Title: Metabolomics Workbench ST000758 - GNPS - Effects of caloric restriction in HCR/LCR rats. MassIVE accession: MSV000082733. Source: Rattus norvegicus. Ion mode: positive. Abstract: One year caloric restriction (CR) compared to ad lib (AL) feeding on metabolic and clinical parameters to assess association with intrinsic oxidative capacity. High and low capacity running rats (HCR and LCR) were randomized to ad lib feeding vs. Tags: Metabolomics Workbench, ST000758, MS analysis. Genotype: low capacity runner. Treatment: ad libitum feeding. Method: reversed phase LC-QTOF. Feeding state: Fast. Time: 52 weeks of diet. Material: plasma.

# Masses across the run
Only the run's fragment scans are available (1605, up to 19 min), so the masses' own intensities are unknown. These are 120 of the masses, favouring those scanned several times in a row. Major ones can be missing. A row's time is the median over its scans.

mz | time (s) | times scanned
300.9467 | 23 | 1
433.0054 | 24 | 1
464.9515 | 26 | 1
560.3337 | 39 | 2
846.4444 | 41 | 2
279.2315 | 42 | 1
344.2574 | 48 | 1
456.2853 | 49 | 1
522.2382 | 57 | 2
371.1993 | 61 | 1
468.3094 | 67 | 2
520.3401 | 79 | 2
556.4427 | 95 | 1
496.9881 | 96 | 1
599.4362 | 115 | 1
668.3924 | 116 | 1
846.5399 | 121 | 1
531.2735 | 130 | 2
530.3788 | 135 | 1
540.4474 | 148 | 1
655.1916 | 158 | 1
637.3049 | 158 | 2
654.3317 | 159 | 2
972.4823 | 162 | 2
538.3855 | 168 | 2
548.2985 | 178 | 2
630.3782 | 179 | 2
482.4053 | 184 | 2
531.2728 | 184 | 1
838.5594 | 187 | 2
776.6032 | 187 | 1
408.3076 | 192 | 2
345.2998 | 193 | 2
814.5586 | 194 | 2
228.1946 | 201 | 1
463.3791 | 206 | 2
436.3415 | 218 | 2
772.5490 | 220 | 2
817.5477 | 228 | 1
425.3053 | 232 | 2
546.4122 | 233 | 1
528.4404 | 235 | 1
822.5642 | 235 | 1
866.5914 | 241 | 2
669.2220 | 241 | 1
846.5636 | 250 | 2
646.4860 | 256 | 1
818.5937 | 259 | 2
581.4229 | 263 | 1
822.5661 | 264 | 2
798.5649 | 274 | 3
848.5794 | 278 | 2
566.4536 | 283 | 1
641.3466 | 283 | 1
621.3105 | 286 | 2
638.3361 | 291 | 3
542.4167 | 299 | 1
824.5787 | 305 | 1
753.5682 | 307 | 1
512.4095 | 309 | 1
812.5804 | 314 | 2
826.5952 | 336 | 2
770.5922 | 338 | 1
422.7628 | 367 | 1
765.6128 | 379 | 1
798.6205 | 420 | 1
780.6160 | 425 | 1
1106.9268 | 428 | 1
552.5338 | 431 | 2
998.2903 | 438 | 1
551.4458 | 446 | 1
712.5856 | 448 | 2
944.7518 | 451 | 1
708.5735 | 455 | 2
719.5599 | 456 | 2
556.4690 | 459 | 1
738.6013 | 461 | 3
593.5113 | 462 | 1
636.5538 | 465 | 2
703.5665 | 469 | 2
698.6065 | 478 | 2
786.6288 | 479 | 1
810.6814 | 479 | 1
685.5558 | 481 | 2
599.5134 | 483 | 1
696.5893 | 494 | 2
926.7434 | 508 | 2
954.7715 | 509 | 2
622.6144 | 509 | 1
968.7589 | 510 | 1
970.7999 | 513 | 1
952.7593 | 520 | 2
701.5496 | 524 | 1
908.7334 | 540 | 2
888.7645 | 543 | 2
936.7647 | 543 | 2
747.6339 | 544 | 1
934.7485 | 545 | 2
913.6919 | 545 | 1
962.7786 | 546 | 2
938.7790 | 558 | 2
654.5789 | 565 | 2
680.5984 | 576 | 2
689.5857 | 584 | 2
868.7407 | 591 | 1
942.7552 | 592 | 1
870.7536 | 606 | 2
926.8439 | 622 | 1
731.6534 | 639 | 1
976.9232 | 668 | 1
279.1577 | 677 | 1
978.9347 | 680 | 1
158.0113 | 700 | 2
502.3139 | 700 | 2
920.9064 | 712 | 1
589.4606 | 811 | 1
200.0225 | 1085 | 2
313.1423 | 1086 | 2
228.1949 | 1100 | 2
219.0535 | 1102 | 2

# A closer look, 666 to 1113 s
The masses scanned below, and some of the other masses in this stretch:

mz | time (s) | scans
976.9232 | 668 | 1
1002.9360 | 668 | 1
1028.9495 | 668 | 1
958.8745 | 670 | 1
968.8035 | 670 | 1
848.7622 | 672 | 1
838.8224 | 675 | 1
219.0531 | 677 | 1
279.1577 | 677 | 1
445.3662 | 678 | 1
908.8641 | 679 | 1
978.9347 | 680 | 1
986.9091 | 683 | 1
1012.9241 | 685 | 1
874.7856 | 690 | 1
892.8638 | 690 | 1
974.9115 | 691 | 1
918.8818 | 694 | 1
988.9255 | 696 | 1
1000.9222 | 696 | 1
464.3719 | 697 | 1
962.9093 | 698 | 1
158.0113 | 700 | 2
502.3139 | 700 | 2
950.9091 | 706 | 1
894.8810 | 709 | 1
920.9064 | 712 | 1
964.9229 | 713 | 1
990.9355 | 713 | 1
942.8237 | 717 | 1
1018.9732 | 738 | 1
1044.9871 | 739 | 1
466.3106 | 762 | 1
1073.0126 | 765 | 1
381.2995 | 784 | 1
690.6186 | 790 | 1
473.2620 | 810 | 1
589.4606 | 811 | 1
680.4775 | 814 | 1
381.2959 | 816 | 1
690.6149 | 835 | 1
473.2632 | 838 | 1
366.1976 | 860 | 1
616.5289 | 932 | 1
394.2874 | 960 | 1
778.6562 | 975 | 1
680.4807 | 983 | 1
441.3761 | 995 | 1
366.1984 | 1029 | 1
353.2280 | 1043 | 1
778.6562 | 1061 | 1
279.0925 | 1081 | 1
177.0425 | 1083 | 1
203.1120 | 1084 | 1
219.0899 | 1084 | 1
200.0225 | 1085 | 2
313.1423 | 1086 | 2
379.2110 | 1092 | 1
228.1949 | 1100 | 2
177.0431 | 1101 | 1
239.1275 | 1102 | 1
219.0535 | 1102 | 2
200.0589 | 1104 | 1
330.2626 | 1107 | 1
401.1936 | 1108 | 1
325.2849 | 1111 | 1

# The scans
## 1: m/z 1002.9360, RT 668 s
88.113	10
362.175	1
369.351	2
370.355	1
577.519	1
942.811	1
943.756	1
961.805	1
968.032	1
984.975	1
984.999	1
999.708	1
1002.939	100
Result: Ion formula probably C64H124NO6+. A better scan would help confirm this.
Peak assignments:
  1002.939 C64H124NO6+ precursor
  577.519 C37H69O4+
  369.351 C27H45+

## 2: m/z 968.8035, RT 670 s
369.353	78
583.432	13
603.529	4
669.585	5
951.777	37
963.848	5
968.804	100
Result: Ion formula probably C64H106NO5+.
Peak assignments:
  968.804 C64H106NO5+ precursor
  951.777 C64H103O5+ loss of NH3
  583.432 C37H59O5+
  369.353 C27H45+

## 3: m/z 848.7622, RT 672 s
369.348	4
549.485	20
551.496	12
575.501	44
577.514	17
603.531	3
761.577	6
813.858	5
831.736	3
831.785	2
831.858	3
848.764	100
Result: Ion formula probably C53H102NO6+.
Peak assignments:
  848.764 C53H102NO6+ precursor
  603.531 C39H71O4+
  575.501 C37H67O4+
  549.485 C35H65O4+

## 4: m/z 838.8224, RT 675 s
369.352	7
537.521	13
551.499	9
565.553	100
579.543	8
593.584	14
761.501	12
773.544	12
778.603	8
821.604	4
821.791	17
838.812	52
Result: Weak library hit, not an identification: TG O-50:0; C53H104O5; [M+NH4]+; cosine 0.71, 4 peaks.

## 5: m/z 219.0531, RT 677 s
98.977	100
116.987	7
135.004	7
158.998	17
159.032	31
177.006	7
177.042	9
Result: Reads as metal adduct ion.

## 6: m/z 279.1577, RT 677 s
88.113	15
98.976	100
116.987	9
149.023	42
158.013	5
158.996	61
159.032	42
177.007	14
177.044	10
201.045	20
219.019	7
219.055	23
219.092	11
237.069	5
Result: Probably not a sample metabolite as such: calcium adduct ion, CaC10H27N2O4+.

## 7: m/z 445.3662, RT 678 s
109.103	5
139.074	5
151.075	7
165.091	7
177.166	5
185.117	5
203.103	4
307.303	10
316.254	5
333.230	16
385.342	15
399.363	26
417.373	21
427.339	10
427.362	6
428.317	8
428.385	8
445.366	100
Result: Ion formula probably C29H49O3+.

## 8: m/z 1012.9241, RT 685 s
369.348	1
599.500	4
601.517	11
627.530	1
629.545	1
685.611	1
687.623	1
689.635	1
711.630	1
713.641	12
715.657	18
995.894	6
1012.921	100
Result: The ion is C65H122NO6+. Class: Glycerolipids.
Peak assignments:
  1012.921 C65H122NO6+ precursor
  715.657 C47H87O4+
  713.641 C47H85O4+
  711.630 C47H83O4+
  685.611 C45H81O4+
  601.517 C39H69O4+
  599.500 C39H67O4+

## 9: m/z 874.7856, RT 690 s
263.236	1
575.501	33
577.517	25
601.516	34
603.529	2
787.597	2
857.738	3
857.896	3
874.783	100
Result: [M+NH4]+ of TG 52:3, C55H100O6 (rule-based lipid annotation). Only the total of carbons and double bonds is known.
Peak assignments:
  874.783 C55H104NO6+ precursor
  601.516 C39H69O4+
  577.517 C37H69O4+
  575.501 C37H67O4+
  263.236 C18H31O+

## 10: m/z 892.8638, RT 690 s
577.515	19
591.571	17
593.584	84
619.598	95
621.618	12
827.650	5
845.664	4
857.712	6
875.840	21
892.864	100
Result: The ion is C57H114NO5+. A better scan would help confirm this.
Peak assignments:
  892.864 C57H114NO5+ precursor
  875.840 C57H111O5+ loss of NH3
  621.618 C41H81O3+
  593.584 C39H77O3+
  591.571 C39H75O3+

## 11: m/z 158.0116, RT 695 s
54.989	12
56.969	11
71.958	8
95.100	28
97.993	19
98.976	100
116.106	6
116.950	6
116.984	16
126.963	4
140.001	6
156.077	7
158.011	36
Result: Reads as inorganic or metal-containing ion.

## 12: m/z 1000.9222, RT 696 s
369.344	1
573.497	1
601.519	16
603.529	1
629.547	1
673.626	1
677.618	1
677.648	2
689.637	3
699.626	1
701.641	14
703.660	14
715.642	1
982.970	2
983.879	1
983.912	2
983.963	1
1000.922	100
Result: The ion is C64H122NO6+.
Peak assignments:
  1000.922 C64H122NO6+ precursor
  703.660 C46H87O4+
  701.641 C46H85O4+
  699.626 C46H83O4+
  689.637 C44H83NO4+•
  677.648 C44H85O4+
  629.547 C41H73O4+
  601.519 C39H69O4+

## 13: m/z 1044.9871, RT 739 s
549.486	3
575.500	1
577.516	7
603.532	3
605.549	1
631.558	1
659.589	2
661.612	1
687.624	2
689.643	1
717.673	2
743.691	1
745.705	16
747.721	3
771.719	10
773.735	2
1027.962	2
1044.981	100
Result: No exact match. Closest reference: TG 60:2 ([M+NH4]+ 988.9267), shifted by +56.0626 (+C4H8). So [M+NH4]+ of C67H126O6. Treat the relationship as a lead only.
Peak assignments:
  1044.981 C67H130NO6+ precursor
  773.735 C51H97O4+
  745.705 C49H93O4+
  717.673 C47H89O4+
  689.643 C45H85O4+

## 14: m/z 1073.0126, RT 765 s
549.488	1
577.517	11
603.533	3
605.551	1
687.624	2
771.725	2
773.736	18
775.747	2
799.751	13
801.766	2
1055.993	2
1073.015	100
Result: Ion formula probably C69H134NO6+.
Peak assignments:
  1073.015 C69H134NO6+ precursor
  1055.993 C69H131O6+ loss of NH3
  801.766 C53H101O4+
  799.751 C53H99O4+
  773.736 C51H97O4+
  771.725 C51H95O4+
  687.624 C45H83O4+
  605.551 C39H73O4+
  603.533 C39H71O4+

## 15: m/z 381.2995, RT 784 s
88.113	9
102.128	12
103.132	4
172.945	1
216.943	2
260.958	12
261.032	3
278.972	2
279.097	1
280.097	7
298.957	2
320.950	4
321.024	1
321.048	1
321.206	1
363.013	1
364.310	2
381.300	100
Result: Fragments with one fitting formula: 102.128 C6H16N+, 88.113 C5H14N+.

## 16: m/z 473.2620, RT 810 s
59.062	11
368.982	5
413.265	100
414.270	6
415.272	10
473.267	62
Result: Candidate ion formulas, none certain: C30H37N2OS+, score 0.14.

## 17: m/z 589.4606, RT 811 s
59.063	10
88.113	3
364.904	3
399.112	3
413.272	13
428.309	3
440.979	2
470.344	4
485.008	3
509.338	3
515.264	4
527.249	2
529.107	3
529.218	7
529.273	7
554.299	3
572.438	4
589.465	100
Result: Precursor loses NH3 to 572.438. Fragments with one fitting formula: 88.113 C5H14N+.

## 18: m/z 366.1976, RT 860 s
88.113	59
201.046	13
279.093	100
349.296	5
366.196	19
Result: Candidate ion formulas, none certain: C25H24N3+, score 0.09. Fragments with one fitting formula: 88.113 C5H14N+.

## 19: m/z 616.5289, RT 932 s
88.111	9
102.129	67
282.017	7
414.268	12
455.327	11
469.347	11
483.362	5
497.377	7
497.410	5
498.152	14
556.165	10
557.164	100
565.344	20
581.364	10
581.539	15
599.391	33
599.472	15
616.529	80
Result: Fragments with one fitting formula: 102.129 C6H16N+, 88.111 C5H14N+.

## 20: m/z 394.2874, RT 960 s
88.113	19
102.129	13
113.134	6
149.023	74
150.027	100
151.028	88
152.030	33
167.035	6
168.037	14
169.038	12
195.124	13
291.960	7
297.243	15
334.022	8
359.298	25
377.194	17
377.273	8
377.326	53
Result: Fragments with one fitting formula: 113.134 C8H17+, 102.129 C6H16N+, 88.113 C5H14N+.

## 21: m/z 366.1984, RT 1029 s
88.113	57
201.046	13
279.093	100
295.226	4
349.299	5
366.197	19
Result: Candidate ion formulas, none certain: C24H29ClN+, score 0.25. Fragments with one fitting formula: 88.113 C5H14N+.

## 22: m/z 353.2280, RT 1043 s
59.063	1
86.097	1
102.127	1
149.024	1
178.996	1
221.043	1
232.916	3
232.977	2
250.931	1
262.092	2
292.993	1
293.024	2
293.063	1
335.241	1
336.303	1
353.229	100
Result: Fragments with one fitting formula: 102.127 C6H16N+, 86.097 C5H12N+. Possible markers: 86.097 (leucine or isoleucine immonium).

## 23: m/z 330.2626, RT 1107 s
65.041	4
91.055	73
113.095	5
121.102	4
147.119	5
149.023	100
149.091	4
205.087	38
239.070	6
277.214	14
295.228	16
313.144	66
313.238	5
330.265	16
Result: The ion is C18H36NO4+.

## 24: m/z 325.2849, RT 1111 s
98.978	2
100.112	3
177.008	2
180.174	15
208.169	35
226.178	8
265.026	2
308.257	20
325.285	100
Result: The ion is C19H37N2O2+.
Peak assignments:
  325.285 C19H37N2O2+ precursor
  308.257 C19H34NO2+ loss of NH3
  208.169 C13H22NO+ loss of C6H15NO
  180.174 C12H22N+ loss of C7H15NO2
  100.112 C6H14N+

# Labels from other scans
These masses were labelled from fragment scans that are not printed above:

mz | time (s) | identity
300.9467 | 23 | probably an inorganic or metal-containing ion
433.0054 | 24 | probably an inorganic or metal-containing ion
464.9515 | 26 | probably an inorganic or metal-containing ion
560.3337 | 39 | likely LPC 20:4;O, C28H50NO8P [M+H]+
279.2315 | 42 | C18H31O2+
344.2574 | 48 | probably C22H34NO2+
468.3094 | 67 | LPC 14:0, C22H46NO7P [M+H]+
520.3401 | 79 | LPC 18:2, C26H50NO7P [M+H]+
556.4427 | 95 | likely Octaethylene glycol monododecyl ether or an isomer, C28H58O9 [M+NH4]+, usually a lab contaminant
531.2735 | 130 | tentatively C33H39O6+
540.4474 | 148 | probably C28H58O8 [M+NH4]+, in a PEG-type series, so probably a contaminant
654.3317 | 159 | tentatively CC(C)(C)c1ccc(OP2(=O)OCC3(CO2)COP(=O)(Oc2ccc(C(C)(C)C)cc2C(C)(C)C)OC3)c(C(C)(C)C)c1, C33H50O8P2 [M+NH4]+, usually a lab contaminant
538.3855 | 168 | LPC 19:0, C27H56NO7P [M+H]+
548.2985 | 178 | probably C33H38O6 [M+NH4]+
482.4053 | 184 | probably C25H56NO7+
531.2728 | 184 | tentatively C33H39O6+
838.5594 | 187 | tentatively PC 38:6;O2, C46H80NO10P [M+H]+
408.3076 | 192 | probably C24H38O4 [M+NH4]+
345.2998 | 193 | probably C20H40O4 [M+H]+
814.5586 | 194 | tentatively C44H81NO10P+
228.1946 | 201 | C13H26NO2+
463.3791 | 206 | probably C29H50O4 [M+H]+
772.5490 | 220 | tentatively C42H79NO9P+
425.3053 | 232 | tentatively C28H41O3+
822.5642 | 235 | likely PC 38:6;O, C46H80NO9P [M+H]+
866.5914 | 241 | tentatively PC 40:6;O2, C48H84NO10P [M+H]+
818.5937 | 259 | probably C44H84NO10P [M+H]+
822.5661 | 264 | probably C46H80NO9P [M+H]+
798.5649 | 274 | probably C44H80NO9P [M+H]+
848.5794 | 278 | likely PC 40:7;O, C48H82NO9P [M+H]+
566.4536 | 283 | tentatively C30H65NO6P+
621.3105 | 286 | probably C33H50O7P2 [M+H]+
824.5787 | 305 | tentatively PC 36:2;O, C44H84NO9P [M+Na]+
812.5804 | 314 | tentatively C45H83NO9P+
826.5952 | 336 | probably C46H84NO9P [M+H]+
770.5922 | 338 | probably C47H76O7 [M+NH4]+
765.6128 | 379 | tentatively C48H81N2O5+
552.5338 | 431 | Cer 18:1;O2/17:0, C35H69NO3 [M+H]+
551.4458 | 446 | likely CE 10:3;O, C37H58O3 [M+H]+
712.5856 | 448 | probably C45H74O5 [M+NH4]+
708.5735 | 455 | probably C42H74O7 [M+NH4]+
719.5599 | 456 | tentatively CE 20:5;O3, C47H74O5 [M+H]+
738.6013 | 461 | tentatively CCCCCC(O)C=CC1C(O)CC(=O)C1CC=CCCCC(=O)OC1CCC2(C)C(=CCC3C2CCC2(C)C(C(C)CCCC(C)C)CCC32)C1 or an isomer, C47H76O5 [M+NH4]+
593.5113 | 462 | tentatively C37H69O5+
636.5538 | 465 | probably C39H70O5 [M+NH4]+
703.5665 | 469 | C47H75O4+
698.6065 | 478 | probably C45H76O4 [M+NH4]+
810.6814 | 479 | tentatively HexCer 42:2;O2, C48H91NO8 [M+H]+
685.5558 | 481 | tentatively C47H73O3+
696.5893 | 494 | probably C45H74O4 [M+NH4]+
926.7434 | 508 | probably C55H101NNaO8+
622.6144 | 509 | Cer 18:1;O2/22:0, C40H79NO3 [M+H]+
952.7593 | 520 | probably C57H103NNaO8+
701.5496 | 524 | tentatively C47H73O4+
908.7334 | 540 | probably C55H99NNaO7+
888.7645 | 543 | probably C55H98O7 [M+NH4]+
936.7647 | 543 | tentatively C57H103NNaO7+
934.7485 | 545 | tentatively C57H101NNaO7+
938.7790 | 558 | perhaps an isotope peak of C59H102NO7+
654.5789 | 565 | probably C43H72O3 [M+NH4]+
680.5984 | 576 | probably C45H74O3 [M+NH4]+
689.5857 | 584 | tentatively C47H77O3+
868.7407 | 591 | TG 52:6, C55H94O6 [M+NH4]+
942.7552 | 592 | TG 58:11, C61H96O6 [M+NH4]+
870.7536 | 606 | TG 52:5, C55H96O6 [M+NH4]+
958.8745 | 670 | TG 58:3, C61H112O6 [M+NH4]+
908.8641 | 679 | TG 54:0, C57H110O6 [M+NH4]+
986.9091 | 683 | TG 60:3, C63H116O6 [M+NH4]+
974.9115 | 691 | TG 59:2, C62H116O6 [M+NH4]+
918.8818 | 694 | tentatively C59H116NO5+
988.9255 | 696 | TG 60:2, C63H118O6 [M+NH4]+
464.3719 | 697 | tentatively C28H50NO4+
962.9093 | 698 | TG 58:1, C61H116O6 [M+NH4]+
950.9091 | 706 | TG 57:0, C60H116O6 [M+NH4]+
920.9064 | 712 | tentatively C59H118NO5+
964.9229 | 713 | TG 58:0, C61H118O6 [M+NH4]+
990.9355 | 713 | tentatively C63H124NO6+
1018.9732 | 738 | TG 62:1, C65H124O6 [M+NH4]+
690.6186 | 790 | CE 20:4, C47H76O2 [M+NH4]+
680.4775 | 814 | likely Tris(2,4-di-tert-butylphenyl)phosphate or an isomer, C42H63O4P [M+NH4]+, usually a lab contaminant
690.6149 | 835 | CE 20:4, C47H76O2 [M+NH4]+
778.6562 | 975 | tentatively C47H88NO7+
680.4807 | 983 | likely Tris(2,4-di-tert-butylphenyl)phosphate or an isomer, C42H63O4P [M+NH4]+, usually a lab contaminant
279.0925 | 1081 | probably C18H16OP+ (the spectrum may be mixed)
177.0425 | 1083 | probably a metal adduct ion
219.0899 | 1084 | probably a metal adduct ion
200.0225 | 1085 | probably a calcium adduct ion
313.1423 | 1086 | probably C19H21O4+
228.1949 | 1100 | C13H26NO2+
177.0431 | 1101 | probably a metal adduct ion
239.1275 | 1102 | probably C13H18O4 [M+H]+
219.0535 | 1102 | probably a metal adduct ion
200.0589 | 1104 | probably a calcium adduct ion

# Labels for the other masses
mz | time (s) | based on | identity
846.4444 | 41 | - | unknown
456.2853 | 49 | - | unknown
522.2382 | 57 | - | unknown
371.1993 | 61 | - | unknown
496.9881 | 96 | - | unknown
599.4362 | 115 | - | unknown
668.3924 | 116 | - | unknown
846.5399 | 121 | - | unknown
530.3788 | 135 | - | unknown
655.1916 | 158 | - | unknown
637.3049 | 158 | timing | probably [M+H]+ of the molecule that gives 654.3317 (C33H50O8P2), usually a lab contaminant
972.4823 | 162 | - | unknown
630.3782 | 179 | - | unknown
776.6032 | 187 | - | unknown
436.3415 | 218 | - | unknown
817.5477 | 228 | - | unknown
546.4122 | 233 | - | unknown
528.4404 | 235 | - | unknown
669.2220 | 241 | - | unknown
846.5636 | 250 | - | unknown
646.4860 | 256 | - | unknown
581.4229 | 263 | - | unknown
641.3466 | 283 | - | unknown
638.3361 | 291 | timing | probably [M+NH4]+ of the molecule that gives 621.3105 (C33H50O7P2)
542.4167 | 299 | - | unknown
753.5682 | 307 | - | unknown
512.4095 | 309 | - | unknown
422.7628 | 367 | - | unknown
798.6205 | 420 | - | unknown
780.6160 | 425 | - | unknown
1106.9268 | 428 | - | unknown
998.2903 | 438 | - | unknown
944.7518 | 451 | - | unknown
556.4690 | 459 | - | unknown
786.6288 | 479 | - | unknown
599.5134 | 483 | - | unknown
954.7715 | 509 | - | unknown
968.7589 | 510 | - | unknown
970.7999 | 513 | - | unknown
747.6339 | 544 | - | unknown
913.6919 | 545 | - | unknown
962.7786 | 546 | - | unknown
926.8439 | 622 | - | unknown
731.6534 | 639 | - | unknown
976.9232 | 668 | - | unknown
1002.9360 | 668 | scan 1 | tentatively C64H124NO6+
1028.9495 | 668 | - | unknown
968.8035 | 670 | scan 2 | tentatively C64H106NO5+
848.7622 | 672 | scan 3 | tentatively C53H102NO6+
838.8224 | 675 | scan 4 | unknown
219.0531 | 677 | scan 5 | probably a metal adduct ion
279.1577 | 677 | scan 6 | probably a calcium adduct ion
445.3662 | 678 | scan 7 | tentatively C29H49O3+
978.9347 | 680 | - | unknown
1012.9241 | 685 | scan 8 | C65H122NO6+
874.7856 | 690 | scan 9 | TG 52:3, C55H100O6 [M+NH4]+
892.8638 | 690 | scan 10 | probably C57H114NO5+
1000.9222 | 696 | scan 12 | C64H122NO6+
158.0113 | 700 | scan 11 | probably an inorganic or metal-containing ion
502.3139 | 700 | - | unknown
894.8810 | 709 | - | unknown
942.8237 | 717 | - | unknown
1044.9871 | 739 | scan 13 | probably C67H126O6 [M+NH4]+
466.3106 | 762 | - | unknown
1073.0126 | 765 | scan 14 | tentatively C69H134NO6+
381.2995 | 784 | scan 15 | unknown
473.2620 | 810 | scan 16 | unknown
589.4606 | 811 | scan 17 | unknown
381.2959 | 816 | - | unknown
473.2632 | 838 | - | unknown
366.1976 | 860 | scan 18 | unknown
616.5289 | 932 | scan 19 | unknown
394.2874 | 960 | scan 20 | unknown
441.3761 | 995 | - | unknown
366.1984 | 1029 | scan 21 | unknown
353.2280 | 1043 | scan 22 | unknown
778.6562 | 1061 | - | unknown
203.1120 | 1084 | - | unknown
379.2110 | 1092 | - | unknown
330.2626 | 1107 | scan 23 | probably C18H36NO4+
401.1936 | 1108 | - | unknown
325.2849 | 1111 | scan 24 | C19H37N2O2+

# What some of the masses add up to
- At 159 s, 2 masses probably come from one molecule, tentatively CC(C)(C)c1ccc(OP2(=O)OCC3(CO2)COP(=O)(Oc2ccc(C(C)(C)C)cc2C(C)(C)C)OC3)c(C(C)(C)C)c1 (C33H50O8P2), usually a lab contaminant: 654.3317 [M+NH4]+ and 637.3049 [M+H]+.
- At 286 s, 2 masses probably come from one molecule, C33H50O7P2: 621.3105 [M+H]+ and 638.3361 [M+NH4]+.